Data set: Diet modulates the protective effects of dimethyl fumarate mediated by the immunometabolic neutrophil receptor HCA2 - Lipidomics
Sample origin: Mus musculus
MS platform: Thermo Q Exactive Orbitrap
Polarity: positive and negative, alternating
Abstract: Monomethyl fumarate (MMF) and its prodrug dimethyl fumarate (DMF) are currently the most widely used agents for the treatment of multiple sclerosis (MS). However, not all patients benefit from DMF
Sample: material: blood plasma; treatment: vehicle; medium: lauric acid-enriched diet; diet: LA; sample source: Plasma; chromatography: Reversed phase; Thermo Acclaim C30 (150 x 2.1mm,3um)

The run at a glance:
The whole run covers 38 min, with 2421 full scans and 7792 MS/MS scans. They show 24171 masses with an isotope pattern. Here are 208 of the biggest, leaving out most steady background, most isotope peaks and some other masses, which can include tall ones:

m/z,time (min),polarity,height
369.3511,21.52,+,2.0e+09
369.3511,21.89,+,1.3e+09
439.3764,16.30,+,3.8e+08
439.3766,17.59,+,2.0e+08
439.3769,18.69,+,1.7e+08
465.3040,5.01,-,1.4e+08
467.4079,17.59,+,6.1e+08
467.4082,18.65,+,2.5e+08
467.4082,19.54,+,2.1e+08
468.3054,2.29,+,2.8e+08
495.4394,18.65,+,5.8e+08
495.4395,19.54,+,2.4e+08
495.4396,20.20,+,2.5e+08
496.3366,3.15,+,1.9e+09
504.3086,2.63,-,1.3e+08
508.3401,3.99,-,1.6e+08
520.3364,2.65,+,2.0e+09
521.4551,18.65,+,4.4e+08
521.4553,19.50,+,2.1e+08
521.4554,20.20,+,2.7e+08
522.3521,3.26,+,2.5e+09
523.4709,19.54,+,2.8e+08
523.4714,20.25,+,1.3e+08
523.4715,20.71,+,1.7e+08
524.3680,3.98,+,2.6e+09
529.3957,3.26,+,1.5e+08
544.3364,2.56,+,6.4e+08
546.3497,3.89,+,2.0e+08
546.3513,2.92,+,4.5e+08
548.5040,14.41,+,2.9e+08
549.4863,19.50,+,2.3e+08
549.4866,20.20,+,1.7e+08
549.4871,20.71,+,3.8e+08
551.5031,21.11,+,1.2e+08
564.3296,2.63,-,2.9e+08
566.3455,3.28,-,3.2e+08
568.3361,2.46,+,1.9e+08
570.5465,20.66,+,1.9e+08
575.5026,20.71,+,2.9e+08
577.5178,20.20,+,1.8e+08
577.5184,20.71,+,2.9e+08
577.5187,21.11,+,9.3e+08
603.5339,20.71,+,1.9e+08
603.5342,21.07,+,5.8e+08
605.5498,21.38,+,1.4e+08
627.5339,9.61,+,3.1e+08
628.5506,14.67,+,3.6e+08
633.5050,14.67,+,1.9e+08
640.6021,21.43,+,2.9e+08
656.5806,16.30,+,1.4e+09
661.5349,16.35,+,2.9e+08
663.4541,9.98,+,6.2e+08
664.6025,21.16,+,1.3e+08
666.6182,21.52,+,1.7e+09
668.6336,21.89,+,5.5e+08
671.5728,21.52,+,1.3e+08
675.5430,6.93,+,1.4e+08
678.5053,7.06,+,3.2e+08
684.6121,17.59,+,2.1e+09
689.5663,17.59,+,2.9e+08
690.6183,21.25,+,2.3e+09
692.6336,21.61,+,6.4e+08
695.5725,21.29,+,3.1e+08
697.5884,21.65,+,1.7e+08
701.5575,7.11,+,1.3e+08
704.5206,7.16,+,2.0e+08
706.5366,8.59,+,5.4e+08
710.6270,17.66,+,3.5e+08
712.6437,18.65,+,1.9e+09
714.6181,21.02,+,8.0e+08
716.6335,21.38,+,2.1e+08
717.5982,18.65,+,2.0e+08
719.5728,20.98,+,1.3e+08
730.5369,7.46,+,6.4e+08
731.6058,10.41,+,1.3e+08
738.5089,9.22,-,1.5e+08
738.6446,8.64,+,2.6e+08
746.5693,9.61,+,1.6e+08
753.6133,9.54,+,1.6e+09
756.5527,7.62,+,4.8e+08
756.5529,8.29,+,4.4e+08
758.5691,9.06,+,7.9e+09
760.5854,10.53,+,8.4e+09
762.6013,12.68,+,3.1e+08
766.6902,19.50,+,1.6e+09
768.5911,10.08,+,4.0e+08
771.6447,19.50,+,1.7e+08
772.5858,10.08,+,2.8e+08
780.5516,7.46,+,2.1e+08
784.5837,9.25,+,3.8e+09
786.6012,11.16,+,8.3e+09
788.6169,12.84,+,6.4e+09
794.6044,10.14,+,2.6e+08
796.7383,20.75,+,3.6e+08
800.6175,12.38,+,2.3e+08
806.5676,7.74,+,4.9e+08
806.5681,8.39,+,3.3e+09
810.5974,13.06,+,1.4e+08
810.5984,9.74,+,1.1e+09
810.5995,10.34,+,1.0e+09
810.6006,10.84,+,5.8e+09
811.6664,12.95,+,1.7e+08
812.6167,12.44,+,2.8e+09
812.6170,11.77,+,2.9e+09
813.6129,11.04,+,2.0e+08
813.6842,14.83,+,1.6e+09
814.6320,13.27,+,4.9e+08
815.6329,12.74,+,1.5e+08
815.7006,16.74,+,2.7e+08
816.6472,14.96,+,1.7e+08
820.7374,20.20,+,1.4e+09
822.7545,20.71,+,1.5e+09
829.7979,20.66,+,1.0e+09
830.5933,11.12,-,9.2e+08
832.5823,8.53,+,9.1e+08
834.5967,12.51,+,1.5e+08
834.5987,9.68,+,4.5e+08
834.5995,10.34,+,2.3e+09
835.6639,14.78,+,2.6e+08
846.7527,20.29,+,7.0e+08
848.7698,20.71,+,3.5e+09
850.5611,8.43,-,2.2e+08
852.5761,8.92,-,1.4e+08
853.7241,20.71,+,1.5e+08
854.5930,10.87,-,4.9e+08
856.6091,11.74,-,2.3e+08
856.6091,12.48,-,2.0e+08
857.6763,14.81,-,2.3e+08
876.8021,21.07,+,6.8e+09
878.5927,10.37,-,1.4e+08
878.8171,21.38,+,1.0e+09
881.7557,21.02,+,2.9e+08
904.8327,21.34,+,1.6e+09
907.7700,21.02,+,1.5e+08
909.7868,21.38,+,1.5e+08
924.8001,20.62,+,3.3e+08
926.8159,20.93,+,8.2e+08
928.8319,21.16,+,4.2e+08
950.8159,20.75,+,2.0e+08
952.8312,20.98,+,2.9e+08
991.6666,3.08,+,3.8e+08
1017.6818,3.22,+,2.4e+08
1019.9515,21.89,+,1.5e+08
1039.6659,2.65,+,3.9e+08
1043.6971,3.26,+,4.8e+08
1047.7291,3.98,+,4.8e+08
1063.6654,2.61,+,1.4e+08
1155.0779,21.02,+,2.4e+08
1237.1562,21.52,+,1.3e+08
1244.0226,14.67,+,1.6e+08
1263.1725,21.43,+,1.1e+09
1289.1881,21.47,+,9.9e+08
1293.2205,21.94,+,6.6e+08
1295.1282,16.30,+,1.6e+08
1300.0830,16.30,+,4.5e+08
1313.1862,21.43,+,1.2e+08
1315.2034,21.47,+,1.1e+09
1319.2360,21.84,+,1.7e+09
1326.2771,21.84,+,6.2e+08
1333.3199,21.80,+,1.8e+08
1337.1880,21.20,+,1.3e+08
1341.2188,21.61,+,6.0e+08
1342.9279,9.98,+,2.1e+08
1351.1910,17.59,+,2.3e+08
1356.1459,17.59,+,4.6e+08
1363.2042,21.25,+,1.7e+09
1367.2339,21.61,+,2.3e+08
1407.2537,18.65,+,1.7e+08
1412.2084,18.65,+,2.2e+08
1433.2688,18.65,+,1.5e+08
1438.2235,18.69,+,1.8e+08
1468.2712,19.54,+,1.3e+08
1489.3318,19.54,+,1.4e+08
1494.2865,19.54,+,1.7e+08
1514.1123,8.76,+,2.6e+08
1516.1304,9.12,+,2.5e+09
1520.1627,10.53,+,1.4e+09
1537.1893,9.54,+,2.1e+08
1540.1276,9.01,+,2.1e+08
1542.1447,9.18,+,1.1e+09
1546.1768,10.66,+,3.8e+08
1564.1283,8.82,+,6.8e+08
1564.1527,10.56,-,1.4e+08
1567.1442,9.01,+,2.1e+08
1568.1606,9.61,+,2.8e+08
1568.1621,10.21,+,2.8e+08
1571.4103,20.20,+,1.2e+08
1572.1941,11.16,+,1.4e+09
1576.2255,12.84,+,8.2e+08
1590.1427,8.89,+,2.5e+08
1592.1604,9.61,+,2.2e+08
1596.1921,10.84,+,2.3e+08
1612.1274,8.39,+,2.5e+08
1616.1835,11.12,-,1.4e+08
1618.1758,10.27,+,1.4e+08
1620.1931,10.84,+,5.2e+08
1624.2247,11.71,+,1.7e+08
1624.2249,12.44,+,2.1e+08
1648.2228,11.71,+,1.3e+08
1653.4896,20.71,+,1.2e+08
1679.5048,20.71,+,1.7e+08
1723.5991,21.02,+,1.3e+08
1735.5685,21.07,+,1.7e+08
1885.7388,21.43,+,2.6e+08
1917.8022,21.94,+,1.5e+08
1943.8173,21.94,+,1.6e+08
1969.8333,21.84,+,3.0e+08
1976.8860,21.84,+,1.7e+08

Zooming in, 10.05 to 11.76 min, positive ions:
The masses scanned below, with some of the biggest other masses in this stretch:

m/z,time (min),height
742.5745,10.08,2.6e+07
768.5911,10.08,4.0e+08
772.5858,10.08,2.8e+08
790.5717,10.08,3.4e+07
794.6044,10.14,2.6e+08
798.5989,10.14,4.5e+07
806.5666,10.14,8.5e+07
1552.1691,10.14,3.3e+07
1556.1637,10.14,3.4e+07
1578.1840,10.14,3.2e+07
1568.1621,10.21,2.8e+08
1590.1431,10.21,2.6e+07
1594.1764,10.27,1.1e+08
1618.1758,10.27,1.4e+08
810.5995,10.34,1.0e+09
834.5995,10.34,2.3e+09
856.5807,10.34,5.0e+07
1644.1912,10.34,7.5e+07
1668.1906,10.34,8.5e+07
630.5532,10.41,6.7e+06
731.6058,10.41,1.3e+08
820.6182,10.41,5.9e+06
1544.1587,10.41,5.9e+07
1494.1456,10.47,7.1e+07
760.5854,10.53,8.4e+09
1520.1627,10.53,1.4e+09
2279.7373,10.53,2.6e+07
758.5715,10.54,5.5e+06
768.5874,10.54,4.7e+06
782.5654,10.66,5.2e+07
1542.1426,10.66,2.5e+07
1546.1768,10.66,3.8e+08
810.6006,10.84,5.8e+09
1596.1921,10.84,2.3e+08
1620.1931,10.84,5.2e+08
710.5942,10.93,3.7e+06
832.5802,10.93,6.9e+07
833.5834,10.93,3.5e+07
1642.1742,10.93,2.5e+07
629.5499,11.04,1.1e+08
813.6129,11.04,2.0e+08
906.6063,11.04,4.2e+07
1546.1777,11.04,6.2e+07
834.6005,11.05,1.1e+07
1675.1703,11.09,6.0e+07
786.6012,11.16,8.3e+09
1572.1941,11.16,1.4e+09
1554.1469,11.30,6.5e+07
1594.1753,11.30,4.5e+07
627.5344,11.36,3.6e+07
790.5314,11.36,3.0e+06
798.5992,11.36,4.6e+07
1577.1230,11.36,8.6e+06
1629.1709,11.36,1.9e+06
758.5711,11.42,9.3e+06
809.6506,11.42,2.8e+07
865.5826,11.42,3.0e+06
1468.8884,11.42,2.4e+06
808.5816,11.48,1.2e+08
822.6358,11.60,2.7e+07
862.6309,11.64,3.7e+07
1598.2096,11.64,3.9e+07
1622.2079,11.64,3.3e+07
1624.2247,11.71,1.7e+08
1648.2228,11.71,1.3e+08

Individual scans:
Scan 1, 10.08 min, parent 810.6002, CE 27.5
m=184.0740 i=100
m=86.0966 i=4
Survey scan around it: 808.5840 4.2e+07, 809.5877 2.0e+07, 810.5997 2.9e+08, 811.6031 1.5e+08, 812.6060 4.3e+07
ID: C46H85NO8P+; most likely C46H84NO8P as [M+H]+. No structure assigned. Class: Glycerophospholipids.
Peak assignments: m/z 86.0966 C5H12N+; m/z 184.0740 C5H15NO4P+

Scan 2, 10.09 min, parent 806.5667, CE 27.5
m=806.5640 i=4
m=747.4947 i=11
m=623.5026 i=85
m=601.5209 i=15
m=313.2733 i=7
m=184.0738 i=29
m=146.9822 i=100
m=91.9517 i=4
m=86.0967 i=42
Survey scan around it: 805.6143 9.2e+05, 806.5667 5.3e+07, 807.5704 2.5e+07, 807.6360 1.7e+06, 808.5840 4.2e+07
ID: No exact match. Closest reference: PC 36:4 ([M+Na]+ 804.5514), shifted by +2.0157 (+H2). So [M+Na]+ of C44H82NO8P. Most simply two more hydrogens (a reduced form), position undetermined. The link is tentative.
Peak assignments: m/z 86.0967 C5H12N+; m/z 146.9822 C2H5NaO4P+; m/z 313.2733 C19H37O3+; m/z 747.4947 C41H73NaO8P+ loss of C3H9N; m/z 806.5640 C44H82NNaO8P+ (precursor)

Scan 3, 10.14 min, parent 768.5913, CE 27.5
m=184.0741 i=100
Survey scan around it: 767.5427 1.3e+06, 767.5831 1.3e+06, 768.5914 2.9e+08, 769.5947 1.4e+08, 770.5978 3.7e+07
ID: Level 3: PC O-36:4 | C44H82NO7P | [M+H]+.
Peak assignments: m/z 184.0741 C5H15NO4P+

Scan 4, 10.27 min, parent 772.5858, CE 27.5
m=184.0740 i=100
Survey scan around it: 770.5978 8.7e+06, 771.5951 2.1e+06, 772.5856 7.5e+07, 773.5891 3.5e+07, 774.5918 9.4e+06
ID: C43H83NO8P+; most likely C43H82NO8P as [M+H]+. No structure assigned. Class: Glycerophospholipids.
Peak assignments: m/z 184.0740 C5H15NO4P+

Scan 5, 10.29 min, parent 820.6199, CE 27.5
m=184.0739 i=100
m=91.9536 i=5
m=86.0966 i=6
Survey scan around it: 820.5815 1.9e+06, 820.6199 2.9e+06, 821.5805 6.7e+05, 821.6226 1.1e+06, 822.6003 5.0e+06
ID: C48H87NO7P+; most likely C48H86NO7P as [M+H]+. No structure assigned. Class: Glycerophospholipids.
Peak assignments: m/z 86.0966 C5H12N+; m/z 184.0739 C5H15NO4P+

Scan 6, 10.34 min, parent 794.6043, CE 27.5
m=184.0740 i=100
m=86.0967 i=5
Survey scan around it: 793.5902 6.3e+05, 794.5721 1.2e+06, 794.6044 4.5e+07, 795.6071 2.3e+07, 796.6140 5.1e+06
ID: [M+H]+ of PC O-38:5, C46H84NO7P (rule-based lipid annotation). Sum composition; the individual chains are not resolved.
Peak assignments: m/z 86.0967 C5H12N+; m/z 184.0740 C5H15NO4P+

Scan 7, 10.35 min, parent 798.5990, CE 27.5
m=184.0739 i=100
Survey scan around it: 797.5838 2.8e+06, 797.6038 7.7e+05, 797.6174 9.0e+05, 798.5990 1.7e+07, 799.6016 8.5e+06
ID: Tentative composition C45H85NO8P+.
Peak assignments: m/z 184.0739 C5H15NO4P+

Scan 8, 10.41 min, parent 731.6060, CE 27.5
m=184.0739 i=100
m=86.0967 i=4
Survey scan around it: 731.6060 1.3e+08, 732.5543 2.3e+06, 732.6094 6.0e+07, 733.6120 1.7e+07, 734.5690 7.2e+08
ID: Ion formula C41H84N2O6P+; adduct and structure open. Class: Sphingolipids.
Peak assignments: m/z 86.0967 C5H12N+; m/z 184.0739 C5H15NO4P+

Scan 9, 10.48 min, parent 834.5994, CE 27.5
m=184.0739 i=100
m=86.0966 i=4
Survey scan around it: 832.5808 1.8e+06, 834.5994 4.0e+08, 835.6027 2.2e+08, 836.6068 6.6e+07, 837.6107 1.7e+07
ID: C48H85NO8P+; most likely C48H84NO8P as [M+H]+. No structure assigned. Class: Glycerophospholipids.
Peak assignments: m/z 86.0966 C5H12N+; m/z 184.0739 C5H15NO4P+

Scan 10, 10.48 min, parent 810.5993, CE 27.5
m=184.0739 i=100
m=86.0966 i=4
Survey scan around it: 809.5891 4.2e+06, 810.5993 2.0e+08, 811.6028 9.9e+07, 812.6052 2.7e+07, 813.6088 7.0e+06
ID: C46H85NO8P+; most likely C46H84NO8P as [M+H]+. No structure assigned.
Peak assignments: m/z 86.0966 C5H12N+; m/z 184.0739 C5H15NO4P+

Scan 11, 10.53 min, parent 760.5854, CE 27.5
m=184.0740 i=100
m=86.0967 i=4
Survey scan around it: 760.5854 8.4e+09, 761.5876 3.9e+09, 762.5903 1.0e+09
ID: PC 34:1, C42H82NO8P, [M+H]+; phosphatidylcholine by its class-specific fragments. Only the total of carbons and double bonds is known.
Peak assignments: m/z 86.0967 C5H12N+; m/z 184.0740 C5H15NO4P+

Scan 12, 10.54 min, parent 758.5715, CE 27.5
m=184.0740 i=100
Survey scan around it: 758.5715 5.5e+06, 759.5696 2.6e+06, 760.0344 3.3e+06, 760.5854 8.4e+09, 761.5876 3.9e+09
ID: phosphatidylcholine; PC 34:2; C42H80NO8P; [M+H]+.
Peak assignments: m/z 184.0740 C5H15NO4P+

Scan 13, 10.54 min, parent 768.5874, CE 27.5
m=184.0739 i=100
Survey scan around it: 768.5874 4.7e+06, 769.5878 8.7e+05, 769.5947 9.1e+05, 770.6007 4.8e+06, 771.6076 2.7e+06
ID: ether phosphatidylcholine; PC O-36:4; C44H82NO7P; [M+H]+.
Peak assignments: m/z 184.0739 C5H15NO4P+

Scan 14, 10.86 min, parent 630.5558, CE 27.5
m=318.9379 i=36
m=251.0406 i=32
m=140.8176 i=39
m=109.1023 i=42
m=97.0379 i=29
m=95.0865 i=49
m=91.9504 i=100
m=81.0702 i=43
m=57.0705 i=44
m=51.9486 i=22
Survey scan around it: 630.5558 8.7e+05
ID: Tentative composition C41H73O4+. The selected precursor is its M+1 isotope peak.

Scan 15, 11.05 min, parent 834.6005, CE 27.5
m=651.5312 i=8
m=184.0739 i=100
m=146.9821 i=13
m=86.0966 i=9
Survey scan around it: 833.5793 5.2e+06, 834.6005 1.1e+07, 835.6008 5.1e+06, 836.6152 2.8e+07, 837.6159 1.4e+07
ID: Lipid PC 40:6 (C48H84NO8P, [M+H]+); chains and positions are not fixed.
Peak assignments: m/z 86.0966 C5H12N+; m/z 184.0739 C5H15NO4P+

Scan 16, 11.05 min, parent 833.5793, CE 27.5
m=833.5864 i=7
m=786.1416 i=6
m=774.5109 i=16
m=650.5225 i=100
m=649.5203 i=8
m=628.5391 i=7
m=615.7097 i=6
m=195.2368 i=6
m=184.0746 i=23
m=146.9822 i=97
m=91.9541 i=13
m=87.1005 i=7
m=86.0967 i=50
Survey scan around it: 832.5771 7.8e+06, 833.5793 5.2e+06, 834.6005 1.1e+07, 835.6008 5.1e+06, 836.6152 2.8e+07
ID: Mass differences fit C3H9N to 774.5109. Low-mass fragments fit 86.0967 C5H12N+.

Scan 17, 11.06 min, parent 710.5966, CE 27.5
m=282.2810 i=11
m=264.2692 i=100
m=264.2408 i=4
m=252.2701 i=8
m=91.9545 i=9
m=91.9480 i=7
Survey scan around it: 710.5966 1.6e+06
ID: C42H80NO7+; most likely C42H81NO8 as [M+H-H2O]+. No structure assigned. Class: Sphingolipids.
Peak assignments: m/z 252.2701 C17H34N+; m/z 264.2692 C18H34N+; m/z 282.2810 C18H36NO+

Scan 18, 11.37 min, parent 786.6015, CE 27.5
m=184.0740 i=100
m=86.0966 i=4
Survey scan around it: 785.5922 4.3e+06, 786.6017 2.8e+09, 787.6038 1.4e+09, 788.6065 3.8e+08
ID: phosphatidylcholine; PC 36:2; C44H84NO8P; [M+H]+. Only the total of carbons and double bonds is known.
Peak assignments: m/z 86.0966 C5H12N+; m/z 184.0740 C5H15NO4P+

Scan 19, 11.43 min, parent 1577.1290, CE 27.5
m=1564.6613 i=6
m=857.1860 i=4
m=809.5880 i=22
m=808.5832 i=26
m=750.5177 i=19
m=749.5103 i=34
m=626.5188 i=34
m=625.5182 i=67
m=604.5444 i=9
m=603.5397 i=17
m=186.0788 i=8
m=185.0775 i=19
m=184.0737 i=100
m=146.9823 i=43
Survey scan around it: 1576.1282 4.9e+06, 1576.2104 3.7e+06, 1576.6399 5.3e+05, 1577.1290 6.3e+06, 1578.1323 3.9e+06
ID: Tentative composition C88H160N3O16P2+. Another ion of the same compound would help confirm this. Much of the strong signal is not assigned to this ion.

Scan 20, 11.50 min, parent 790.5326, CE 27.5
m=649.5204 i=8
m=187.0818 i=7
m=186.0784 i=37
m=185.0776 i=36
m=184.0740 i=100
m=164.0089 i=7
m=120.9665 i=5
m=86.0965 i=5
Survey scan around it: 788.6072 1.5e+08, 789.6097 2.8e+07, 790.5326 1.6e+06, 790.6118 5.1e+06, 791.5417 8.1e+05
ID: Tentative composition C43H78NNaO8P+. The spectrum may be mixed.
Peak assignments: m/z 86.0965 C5H12N+; m/z 164.0089 C2H8NNaO4P+

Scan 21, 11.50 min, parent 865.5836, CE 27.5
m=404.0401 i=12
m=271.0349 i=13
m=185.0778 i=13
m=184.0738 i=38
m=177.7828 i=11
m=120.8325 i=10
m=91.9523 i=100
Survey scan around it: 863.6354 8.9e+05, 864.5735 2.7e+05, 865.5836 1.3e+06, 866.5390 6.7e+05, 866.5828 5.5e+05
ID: Tentative composition C48H83NO10P+. The selected precursor is its M+1 isotope peak.

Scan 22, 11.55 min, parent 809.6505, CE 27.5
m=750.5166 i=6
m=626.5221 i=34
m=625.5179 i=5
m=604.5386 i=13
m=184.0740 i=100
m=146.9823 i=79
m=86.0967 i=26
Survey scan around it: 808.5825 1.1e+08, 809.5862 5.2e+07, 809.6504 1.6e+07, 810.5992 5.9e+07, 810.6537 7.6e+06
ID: Lipid SM 42:4;O2 (C47H89N2O6P, [M+H]+); chains and positions are not fixed. Another ion of the same compound would help confirm this.
Peak assignments: m/z 86.0967 C5H12N+; m/z 184.0740 C5H15NO4P+

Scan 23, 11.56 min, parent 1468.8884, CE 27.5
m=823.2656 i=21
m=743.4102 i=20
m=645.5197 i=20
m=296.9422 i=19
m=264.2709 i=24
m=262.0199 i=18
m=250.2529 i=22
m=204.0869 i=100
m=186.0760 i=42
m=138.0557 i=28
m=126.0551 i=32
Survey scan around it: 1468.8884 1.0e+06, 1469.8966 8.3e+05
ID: Tentative composition C72H130N3O27+.
Peak assignments: m/z 126.0551 C6H8NO2+; m/z 138.0557 C7H8NO2+; m/z 186.0760 C8H12NO4+; m/z 204.0869 C8H14NO5+; m/z 250.2529 C17H32N+; m/z 262.0199 C8H8NO9+; m/z 264.2709 C18H34N+

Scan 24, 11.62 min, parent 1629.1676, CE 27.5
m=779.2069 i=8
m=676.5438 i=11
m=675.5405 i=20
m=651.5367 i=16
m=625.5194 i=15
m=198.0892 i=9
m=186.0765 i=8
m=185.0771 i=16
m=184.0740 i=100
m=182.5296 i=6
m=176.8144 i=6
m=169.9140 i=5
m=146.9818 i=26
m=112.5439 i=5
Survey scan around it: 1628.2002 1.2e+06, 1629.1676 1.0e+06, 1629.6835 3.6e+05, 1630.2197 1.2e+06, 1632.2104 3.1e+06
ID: Probably PC 38:6, C46H80NO8P, as [2M+NH4]+. Another ion of the same compound would help confirm this.
Peak assignments: m/z 184.0740 C5H15NO4P+

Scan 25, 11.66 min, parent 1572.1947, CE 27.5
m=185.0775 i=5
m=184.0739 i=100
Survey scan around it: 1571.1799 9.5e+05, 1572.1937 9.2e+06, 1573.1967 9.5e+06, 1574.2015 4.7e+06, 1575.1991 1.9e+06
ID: This mass peaks at the same time as that of scan 18, and the two masses fit one molecule, C44H84NO8P, as [M+H]+ there and [2M+H]+ here. Probably PC 36:2, C44H84NO8P, as [2M+H]+. Another ion of the same compound would help confirm this.
Peak assignments: m/z 184.0739 C5H15NO4P+

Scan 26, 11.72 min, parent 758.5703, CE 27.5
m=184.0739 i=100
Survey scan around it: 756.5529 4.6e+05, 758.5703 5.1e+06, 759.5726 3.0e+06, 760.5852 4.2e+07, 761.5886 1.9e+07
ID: C42H81NO8P+; most likely C42H80NO8P as [M+H]+. No structure assigned. Class: Glycerophospholipids.
Peak assignments: m/z 184.0739 C5H15NO4P+

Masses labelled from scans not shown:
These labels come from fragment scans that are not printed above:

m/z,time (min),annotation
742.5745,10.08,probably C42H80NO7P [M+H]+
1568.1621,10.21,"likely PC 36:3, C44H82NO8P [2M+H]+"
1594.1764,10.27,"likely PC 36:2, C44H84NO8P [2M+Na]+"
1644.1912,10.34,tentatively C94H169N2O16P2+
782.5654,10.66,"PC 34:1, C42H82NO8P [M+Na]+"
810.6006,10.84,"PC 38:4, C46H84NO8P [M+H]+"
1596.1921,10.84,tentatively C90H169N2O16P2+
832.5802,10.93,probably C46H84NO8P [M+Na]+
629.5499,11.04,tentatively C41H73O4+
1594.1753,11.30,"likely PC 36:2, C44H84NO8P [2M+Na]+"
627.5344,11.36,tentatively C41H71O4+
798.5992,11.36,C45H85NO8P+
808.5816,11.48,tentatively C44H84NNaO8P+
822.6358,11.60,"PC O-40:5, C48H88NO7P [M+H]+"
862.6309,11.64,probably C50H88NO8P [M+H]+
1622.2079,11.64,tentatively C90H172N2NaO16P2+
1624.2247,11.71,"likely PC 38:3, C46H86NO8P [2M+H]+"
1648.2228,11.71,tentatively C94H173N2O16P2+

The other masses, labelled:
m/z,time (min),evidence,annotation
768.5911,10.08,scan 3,"PC O-36:4, C44H82NO7P [M+H]+"
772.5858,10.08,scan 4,probably C43H82NO8P [M+H]+
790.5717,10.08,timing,probably [M+Na]+ of the molecule that gives 768.5911 (PC O-36:4)
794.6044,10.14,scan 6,"PC O-38:5, C46H84NO7P [M+H]+"
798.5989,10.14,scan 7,tentatively C45H85NO8P+
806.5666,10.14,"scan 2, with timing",probably [M+Na]+ of the molecule that gives 1568.1621 (likely PC 36:3)
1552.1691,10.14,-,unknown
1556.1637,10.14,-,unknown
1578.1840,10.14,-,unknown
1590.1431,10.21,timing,probably [2M+Na]+ of the molecule that gives 1568.1621 (likely PC 36:3)
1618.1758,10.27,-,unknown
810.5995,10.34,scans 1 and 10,probably C46H84NO8P [M+H]+
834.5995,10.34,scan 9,probably C48H84NO8P [M+H]+
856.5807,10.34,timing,probably [M+Na]+ of the molecule that gives 834.5995 (C48H84NO8P)
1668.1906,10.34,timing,probably [2M+H]+ of the molecule that gives 834.5995 (C48H84NO8P)
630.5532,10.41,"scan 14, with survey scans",probably an isotope peak of 629.5499
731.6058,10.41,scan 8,C41H84N2O6P+
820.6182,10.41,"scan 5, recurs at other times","probably C48H86NO7P [M+H]+ (perhaps background, or a peak's tail)"
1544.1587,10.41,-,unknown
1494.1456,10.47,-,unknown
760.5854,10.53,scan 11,"PC 34:1, C42H82NO8P [M+H]+"
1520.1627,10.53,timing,probably [2M+H]+ of the molecule that gives 760.5854 (PC 34:1)
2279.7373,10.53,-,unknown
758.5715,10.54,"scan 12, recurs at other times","PC 34:2, C42H80NO8P [M+H]+ (perhaps background, or a peak's tail)"
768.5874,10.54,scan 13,"PC O-36:4, C44H82NO7P [M+H]+"
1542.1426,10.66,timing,probably [2M+Na]+ of the molecule that gives 782.5654 (PC 34:1)
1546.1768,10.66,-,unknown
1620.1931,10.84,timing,probably [2M+H]+ of the molecule that gives 810.6006 (PC 38:4)
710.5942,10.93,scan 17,probably C42H81NO8 [M+H-H2O]+
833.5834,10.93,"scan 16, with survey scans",probably an isotope peak of 832.5802
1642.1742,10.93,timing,probably [2M+Na]+ of the molecule that gives 832.5802 (C46H84NO8P)
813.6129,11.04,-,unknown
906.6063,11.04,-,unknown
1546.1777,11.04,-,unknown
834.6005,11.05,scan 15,"PC 40:6, C48H84NO8P [M+H]+"
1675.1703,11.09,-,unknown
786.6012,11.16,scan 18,"PC 36:2, C44H84NO8P [M+H]+"
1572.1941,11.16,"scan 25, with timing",probably [2M+H]+ of the molecule that gives 786.6012 (PC 36:2)
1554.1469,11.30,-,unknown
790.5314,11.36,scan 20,tentatively C43H78NNaO8P+ (the spectrum may be mixed)
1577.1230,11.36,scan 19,tentatively C88H160N3O16P2+ (the spectrum may be mixed)
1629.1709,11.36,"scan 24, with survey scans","probably an isotope peak of 1628.1665, and not the ion that its scan alone suggests"
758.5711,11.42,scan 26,probably C42H80NO8P [M+H]+
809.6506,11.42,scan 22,"likely SM 42:4;O2, C47H89N2O6P [M+H]+"
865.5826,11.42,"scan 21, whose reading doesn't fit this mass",unknown
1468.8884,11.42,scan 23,tentatively C72H130N3O27+
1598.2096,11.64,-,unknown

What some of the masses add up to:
- At 10.08 min, 2 masses probably come from one molecule, PC O-36:4 (C44H82NO7P): 768.5911 [M+H]+ and 790.5717 [M+Na]+.
- At 10.21 min, 3 masses probably come from one molecule, likely PC 36:3 (C44H82NO8P): 1568.1621 [2M+H]+, 806.5666 [M+Na]+ and 1590.1431 [2M+Na]+.
- At 10.34 min, 3 masses probably come from one molecule, C48H84NO8P: 834.5995 [M+H]+, 856.5807 [M+Na]+ and 1668.1906 [2M+H]+.
- At 10.53 min, 2 masses probably come from one molecule, PC 34:1 (C42H82NO8P): 760.5854 [M+H]+ and 1520.1627 [2M+H]+.
- At 10.66 min, 2 masses probably come from one molecule, PC 34:1 (C42H82NO8P): 782.5654 [M+Na]+ and 1542.1426 [2M+Na]+.
- At 10.84 min, 2 masses probably come from one molecule, PC 38:4 (C46H84NO8P): 810.6006 [M+H]+ and 1620.1931 [2M+H]+.
- At 10.93 min, 2 masses probably come from one molecule, C46H84NO8P: 832.5802 [M+Na]+ and 1642.1742 [2M+Na]+.
- At 11.16 min, 2 masses probably come from one molecule, PC 36:2 (C44H84NO8P): 786.6012 [M+H]+ and 1572.1941 [2M+H]+.